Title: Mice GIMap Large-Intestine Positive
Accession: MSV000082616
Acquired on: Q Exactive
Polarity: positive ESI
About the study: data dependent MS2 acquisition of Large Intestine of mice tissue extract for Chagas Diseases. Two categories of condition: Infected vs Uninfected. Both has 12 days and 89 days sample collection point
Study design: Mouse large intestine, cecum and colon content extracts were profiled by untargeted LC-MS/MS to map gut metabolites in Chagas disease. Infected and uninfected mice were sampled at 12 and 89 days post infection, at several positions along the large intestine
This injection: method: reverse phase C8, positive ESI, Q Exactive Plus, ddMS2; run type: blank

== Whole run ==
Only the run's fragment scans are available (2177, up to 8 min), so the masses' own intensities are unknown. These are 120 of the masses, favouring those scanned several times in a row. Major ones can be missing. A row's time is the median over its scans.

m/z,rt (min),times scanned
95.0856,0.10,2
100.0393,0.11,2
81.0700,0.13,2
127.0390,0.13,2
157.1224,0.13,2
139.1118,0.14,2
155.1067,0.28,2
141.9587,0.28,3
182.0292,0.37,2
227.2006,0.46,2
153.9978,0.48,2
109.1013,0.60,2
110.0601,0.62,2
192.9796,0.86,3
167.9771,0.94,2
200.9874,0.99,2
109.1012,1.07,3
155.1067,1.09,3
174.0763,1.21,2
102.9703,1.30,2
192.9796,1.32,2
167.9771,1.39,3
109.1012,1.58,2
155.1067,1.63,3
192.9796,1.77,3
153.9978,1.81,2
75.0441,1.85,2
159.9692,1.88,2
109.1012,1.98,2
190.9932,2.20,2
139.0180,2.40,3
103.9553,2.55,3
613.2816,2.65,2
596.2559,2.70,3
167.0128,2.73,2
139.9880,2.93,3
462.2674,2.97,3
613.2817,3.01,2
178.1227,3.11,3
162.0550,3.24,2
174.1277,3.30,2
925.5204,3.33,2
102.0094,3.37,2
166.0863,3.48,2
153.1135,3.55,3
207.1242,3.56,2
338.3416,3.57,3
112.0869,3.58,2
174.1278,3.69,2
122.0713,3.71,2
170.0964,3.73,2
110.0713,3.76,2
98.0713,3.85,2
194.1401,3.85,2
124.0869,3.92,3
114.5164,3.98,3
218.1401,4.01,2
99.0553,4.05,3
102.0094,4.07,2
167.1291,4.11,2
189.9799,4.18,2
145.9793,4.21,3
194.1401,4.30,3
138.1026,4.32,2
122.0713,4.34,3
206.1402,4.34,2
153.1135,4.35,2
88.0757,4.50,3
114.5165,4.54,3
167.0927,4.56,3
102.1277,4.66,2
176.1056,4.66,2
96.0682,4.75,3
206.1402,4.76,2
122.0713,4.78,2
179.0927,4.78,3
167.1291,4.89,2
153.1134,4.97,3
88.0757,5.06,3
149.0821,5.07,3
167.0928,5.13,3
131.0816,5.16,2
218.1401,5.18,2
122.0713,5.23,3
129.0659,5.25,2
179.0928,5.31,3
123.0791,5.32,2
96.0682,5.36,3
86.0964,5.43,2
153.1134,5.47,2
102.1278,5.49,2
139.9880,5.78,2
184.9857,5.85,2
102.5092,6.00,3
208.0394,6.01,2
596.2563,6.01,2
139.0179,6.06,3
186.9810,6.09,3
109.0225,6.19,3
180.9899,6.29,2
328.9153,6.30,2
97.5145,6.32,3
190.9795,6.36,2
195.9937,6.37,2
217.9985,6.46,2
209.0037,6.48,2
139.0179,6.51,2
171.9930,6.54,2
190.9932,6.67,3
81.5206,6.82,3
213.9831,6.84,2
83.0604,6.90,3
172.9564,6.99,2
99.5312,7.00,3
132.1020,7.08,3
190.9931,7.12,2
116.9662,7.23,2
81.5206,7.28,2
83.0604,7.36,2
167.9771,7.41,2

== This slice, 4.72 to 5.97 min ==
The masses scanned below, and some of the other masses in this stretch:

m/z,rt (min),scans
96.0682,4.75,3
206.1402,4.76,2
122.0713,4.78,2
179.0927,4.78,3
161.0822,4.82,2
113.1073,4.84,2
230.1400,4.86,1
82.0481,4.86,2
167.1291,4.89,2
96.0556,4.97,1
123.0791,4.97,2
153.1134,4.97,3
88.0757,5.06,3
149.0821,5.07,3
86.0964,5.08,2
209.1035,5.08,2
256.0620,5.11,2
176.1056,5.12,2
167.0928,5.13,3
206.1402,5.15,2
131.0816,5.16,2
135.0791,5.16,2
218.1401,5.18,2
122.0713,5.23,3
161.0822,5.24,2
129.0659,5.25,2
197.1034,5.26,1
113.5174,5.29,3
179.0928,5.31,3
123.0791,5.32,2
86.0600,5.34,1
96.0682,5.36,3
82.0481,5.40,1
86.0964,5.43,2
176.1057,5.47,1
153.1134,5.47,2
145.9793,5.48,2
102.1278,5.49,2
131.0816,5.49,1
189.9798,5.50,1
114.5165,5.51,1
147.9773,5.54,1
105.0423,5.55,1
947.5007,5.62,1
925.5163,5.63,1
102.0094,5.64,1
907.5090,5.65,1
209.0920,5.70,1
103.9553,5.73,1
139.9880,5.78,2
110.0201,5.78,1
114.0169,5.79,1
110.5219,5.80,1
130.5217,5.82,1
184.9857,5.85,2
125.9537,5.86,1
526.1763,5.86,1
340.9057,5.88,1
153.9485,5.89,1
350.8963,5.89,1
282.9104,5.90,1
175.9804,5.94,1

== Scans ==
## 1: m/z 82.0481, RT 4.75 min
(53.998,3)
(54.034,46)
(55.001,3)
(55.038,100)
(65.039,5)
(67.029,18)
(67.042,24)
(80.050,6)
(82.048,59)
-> Losses from the precursor: HCN to 55.038. Formula: undetermined. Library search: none.

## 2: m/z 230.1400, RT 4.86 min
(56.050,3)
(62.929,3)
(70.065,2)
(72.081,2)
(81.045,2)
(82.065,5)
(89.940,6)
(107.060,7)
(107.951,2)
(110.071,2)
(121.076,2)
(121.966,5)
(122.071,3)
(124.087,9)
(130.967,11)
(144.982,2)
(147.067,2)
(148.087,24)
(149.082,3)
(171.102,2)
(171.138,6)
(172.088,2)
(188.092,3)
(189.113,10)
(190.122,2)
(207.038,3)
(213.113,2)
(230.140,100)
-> Tentative composition C12H16N5+.
Fragment ions: 230.140 C12H16N5+ (precursor); 189.113 C10H13N4+ (loss of C2H3N); 188.092 C9H10N5+ (loss of C3H6); 172.088 C10H10N3+ (loss of C2H6N2); 149.082 C7H9N4+ (loss of C5H7N); 148.087 C8H10N3+ (loss of C4H6N2); 147.067 C7H7N4+ (loss of C5H9N); 124.087 C6H10N3+; 122.071 C6H8N3+; 121.076 C7H9N2+; 110.071 C5H8N3+; 107.060 C6H7N2+; 82.065 C5H8N+; 81.045 C4H5N2+; 72.081 C4H10N+; 70.065 C4H8N+; 56.050 C3H6N+

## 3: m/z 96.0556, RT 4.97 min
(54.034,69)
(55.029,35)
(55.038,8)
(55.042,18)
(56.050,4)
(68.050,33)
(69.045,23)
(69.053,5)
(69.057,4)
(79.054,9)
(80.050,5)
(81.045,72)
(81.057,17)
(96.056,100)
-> Tentative composition C4H6N3+.
Candidates for C4H5N3 [M+H]+, with the chance of each: 2-aminopyrimidine, Nc1ncccn1: 0.14; not listed: 0.86
Fragment ions: 96.056 C4H6N3+ (precursor); 69.045 C3H5N2+ (loss of HCN); 56.050 C3H6N+ (loss of CN2); 55.029 C2H3N2+ (loss of C2H3N); 54.034 C3H4N+ (loss of CH2N2)

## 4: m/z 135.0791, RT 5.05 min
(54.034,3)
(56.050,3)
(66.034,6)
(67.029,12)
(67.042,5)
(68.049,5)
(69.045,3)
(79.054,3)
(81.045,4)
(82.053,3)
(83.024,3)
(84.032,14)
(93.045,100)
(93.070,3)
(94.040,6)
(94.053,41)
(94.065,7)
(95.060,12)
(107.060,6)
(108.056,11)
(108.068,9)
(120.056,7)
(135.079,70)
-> By mass alone: 120.056 C6H6N3+, 108.056 C5H6N3+, 107.060 C6H7N2+, 95.060 C5H7N2+, 94.065 C6H8N+, 94.040 C4H4N3+, 93.045 C5H5N2+, 67.029 C3H3N2+, 66.034 C4H4N+. Formula: undetermined. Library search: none.

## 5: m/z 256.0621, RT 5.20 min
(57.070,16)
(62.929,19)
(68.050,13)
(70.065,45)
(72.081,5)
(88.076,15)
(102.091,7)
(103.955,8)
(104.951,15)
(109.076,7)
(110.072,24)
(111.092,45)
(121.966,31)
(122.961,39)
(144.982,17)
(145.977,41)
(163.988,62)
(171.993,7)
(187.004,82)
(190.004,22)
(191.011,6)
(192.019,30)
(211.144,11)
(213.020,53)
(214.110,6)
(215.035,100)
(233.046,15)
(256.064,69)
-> Probably not a sample metabolite as such: iron adduct ion, FeC8H16N4O2+.

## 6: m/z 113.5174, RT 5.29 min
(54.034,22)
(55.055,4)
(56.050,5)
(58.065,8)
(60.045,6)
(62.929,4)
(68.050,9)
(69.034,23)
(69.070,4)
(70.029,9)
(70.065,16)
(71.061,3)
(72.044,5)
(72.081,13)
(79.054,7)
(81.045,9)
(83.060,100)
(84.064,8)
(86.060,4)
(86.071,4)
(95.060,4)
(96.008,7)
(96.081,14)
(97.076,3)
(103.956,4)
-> Formula: undetermined. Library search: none.

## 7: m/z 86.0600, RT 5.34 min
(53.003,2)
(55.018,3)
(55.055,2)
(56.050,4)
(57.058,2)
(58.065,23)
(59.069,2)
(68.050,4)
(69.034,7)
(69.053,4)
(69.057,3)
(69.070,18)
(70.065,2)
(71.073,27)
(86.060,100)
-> Ion C4H8NO+, likely [M+H]+ of C4H7NO; structure open.

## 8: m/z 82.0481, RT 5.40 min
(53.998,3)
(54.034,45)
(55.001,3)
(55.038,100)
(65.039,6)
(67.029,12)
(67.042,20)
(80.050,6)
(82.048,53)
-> Losses from the precursor: HCN to 55.038. Formula: undetermined. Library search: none.

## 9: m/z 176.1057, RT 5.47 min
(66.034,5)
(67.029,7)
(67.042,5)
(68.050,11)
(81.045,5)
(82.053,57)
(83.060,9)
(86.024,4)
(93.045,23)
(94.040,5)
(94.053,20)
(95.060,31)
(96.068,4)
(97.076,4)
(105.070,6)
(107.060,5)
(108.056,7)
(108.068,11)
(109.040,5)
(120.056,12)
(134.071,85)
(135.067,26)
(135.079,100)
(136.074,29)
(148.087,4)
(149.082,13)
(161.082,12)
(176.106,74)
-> By mass alone: 161.082 C8H9N4+, 149.082 C7H9N4+, 135.067 C6H7N4+, 134.071 C7H8N3+, 120.056 C6H6N3+, 108.056 C5H6N3+, 107.060 C6H7N2+, 105.070 C8H9+, 68.050 C4H6N+. Formula: undetermined. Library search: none.

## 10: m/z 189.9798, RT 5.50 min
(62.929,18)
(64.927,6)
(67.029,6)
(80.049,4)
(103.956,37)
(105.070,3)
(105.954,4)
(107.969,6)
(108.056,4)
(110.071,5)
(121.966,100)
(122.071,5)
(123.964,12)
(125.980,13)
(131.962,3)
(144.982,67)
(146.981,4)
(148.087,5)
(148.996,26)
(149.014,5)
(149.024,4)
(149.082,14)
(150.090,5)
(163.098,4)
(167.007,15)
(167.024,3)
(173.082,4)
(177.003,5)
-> Likely inorganic or metal-containing ion. This scan alone may not settle the call.

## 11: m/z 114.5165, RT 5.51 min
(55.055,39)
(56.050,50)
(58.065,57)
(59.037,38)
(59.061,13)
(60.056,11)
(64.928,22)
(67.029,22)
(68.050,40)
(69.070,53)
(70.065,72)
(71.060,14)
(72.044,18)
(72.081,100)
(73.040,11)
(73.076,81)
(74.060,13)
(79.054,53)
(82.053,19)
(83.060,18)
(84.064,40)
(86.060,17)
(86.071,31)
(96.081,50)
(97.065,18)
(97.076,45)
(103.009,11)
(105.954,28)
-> Formula: undetermined. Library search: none.

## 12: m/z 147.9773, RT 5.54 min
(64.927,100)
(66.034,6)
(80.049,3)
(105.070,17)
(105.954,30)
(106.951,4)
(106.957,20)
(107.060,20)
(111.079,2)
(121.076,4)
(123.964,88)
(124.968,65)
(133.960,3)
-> Likely inorganic or metal-containing ion.

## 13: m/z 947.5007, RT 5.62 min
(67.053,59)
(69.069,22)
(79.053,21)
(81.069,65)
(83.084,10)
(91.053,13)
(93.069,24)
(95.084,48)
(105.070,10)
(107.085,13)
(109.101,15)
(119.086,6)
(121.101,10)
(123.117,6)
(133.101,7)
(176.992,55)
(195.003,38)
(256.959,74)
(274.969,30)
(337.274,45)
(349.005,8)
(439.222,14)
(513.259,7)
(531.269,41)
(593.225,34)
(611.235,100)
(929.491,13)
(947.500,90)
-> [M+Na]+ of C45H82O15P2; probably CCCCCC=CCC=CCCCCCCCC(=O)OCC(O)COP(=O)(O)OCC(O)COP(=O)(O)OCC(O)COC(=O)CCCCCCCC=CCC=CCCCCC or a near isomer.
Fragment ions: 947.500 C45H82NaO15P2+ (precursor); 929.491 C45H80NaO14P2+ (loss of H2O); 611.235 C24H46NaO12P2+; 593.225 C24H44NaO11P2+; 531.269 C24H45NaO9P+; 337.274 C21H37O3+; 274.969 C3H10NaO9P2+; 256.959 C3H8NaO8P2+; 195.003 C3H9NaO6P+; 176.992 C3H7NaO5P+; 133.101 C10H13+; 123.117 C9H15+; 121.101 C9H13+; 119.086 C9H11+; 109.101 C8H13+; 107.085 C8H11+; 105.070 C8H9+; 69.069 C5H9+; 67.053 C5H7+

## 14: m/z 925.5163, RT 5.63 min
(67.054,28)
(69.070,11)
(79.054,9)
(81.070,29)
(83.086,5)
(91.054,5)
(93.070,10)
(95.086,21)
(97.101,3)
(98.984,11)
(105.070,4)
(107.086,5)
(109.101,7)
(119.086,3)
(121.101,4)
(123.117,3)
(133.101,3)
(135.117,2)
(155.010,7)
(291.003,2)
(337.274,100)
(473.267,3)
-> Elutes with scan 13, and the two masses fit one molecule, C45H82O15P2, as [M+Na]+ there and [M+H]+ here. The ion is then C45H83O15P2+.
Fragment ions: 337.274 C21H37O3+; 155.010 C3H8O5P+; 121.101 C9H13+; 109.101 C8H13+; 107.086 C8H11+; 105.070 C8H9+; 98.984 H4O4P+; 95.086 C7H11+; 93.070 C7H9+; 91.054 C7H7+; 83.086 C6H11+; 81.070 C6H9+; 79.054 C6H7+; 69.070 C5H9+; 67.054 C5H7+

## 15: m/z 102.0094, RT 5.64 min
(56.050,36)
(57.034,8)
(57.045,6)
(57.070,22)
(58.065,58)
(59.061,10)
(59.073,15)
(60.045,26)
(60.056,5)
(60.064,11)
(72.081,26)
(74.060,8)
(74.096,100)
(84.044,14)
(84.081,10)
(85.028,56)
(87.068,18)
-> Formula: undetermined. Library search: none.

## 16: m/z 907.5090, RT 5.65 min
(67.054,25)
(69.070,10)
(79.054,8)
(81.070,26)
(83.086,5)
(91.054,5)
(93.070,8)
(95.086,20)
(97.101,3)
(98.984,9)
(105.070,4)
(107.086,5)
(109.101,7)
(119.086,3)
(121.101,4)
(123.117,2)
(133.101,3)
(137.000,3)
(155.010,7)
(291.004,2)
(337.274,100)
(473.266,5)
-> Elutes with scan 13, and together they fit one molecule, C45H82O15P2, as [M+Na]+ there and [M+H-H2O]+ here. From this scan alone: By mass alone: 109.101 C8H13+, 95.086 C7H11+, 93.070 C7H9+, 91.054 C7H7+, 83.086 C6H11+, 81.070 C6H9+, 79.054 C6H7+, 69.070 C5H9+, 67.054 C5H7+. Formula: undetermined. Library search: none.

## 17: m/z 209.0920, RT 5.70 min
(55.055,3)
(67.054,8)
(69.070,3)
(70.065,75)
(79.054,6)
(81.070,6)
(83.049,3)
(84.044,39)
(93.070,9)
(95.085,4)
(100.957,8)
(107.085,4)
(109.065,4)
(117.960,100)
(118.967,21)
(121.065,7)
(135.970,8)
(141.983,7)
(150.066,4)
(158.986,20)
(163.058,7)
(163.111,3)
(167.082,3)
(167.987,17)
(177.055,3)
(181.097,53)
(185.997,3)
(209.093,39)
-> Tentative composition C10H13N2O3+. This scan alone may not settle the call.
Candidates for C10H14N2O4 [M+H-H2O]+, with the chance of each: PyroGlu-Pro, O=C1CCC(C(=O)N2CCCC2C(=O)O)N1: 0.14; not listed: 0.86
Fragment ions: 209.093 C10H13N2O3+ (precursor); 181.097 C9H13N2O2+ (loss of CO); 121.065 C8H9O+ (loss of C2H4N2O2); 107.085 C8H11+; 95.085 C7H11+; 93.070 C7H9+; 84.044 C4H6NO+; 81.070 C6H9+; 79.054 C6H7+; 70.065 C4H8N+; 67.054 C5H7+

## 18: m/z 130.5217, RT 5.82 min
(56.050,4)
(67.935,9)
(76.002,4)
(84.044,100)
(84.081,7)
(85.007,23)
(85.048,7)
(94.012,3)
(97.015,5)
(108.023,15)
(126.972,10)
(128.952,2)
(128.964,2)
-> Formula: undetermined. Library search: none.

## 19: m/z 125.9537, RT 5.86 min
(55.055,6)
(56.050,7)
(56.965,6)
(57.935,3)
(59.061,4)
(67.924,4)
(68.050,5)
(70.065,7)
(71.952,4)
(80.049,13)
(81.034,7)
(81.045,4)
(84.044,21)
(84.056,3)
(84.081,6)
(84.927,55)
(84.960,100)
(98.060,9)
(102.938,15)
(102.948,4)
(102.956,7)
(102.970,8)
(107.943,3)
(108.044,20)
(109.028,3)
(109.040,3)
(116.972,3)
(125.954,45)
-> Likely inorganic or metal-containing ion.

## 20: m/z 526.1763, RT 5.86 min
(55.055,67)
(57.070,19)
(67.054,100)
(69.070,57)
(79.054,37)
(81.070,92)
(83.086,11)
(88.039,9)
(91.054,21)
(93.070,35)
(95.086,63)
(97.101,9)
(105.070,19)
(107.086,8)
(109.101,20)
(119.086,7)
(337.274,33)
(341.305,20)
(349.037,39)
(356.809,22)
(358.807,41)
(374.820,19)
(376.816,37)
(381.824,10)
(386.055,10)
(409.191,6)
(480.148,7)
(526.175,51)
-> Formula candidates: C20H32NO15+, score 0.50. Assuming C20H32NO15+: peaks explained: 119.086 C9H11+, 109.101 C8H13+, 107.086 C8H11+, 105.070 C8H9+, 97.101 C7H13+, 95.086 C7H11+, 93.070 C7H9+, 91.054 C7H7+, 88.039 C3H6NO2+, 83.086 C6H11+, 81.070 C6H9+, 79.054 C6H7+, 69.070 C5H9+, 67.054 C5H7+, 57.070 C4H9+, 55.055 C4H7+. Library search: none.

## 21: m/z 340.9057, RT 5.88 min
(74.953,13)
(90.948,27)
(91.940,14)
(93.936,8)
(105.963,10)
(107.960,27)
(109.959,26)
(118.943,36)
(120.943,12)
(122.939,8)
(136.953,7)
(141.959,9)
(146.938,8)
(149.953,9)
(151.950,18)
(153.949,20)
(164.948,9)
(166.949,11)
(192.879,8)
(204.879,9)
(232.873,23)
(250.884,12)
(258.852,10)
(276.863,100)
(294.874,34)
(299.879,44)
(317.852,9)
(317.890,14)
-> Likely inorganic or metal-containing ion.

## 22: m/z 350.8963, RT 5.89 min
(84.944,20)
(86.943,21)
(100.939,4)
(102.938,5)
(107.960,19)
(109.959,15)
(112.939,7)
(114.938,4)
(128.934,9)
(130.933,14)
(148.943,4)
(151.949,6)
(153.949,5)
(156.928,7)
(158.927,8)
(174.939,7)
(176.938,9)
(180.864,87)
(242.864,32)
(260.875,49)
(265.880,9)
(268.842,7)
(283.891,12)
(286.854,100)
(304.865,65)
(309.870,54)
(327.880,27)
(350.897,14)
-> Likely inorganic or metal-containing ion.

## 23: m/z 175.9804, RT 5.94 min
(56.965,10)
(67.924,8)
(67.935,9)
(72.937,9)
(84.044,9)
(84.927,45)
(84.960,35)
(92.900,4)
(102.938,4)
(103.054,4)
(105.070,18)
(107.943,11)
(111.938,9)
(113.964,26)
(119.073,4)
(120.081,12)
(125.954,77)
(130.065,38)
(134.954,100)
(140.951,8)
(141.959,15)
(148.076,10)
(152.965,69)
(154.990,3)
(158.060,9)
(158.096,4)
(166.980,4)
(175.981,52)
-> Likely inorganic or metal-containing ion.

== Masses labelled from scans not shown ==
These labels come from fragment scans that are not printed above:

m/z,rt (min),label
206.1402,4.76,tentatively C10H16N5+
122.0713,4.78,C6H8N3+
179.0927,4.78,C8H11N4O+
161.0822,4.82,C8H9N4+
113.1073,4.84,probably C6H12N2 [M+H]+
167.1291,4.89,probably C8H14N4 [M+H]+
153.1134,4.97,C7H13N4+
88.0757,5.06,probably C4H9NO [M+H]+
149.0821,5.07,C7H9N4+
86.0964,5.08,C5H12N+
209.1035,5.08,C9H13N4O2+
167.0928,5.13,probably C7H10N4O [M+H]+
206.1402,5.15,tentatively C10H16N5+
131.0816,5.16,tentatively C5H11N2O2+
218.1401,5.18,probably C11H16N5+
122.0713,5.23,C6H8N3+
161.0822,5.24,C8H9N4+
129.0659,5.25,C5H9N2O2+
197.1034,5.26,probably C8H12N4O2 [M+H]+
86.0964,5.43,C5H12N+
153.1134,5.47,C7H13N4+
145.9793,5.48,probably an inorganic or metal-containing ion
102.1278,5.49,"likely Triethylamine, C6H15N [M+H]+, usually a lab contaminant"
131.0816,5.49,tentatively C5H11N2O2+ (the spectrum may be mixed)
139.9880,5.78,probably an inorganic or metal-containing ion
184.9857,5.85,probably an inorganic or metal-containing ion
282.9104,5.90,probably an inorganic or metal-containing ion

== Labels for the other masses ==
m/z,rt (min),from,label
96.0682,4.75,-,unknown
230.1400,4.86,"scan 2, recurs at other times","tentatively C12H16N5+ (perhaps background, or a peak's tail)"
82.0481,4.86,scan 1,unknown
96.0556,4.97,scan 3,tentatively C4H6N3+
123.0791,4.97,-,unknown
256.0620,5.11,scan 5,probably an iron adduct ion
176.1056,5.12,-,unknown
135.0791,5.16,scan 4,unknown
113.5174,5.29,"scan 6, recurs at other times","unknown (perhaps background, or a peak's tail)"
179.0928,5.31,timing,probably [M+H-H2O]+ of the molecule that gives 197.1034 (C8H12N4O2)
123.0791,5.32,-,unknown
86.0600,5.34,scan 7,probably C4H7NO [M+H]+
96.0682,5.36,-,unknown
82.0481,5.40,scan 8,unknown
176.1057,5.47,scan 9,unknown
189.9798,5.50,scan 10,probably an inorganic or metal-containing ion
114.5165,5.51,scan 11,unknown
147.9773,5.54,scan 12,probably an inorganic or metal-containing ion
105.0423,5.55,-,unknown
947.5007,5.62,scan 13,"likely CCCCCC=CCC=CCCCCCCCC(=O)OCC(O)COP(=O)(O)OCC(O)COP(=O)(O)OCC(O)COC(=O)CCCCCCCC=CCC=CCCCCC or an isomer, C45H82O15P2 [M+Na]+"
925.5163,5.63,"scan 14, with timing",probably [M+H]+ of the molecule that gives 947.5007 (C45H82O15P2)
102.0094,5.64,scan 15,unknown
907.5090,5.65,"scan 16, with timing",probably [M+H-H2O]+ of the molecule that gives 947.5007 (C45H82O15P2)
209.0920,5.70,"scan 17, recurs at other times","tentatively C10H13N2O3+ (perhaps background, or a peak's tail)"
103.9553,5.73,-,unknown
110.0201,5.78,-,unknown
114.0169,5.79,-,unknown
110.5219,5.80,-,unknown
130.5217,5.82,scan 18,unknown
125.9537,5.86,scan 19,probably an inorganic or metal-containing ion
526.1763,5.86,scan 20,unknown
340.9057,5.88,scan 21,probably an inorganic or metal-containing ion
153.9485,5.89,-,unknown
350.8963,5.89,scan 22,probably an inorganic or metal-containing ion
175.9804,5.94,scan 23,probably an inorganic or metal-containing ion

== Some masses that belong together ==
- At 5.26 min, 2 masses probably come from one molecule, C8H12N4O2: 197.1034 [M+H]+ and 179.0928 [M+H-H2O]+.
- At 5.62 min, 3 masses probably come from one molecule, likely CCCCCC=CCC=CCCCCCCCC(=O)OCC(O)COP(=O)(O)OCC(O)COP(=O)(O)OCC(O)COC(=O)CCCCCCCC=CCC=CCCCCC or an isomer (C45H82O15P2): 947.5007 [M+Na]+, 925.5163 [M+H]+ and 907.5090 [M+H-H2O]+.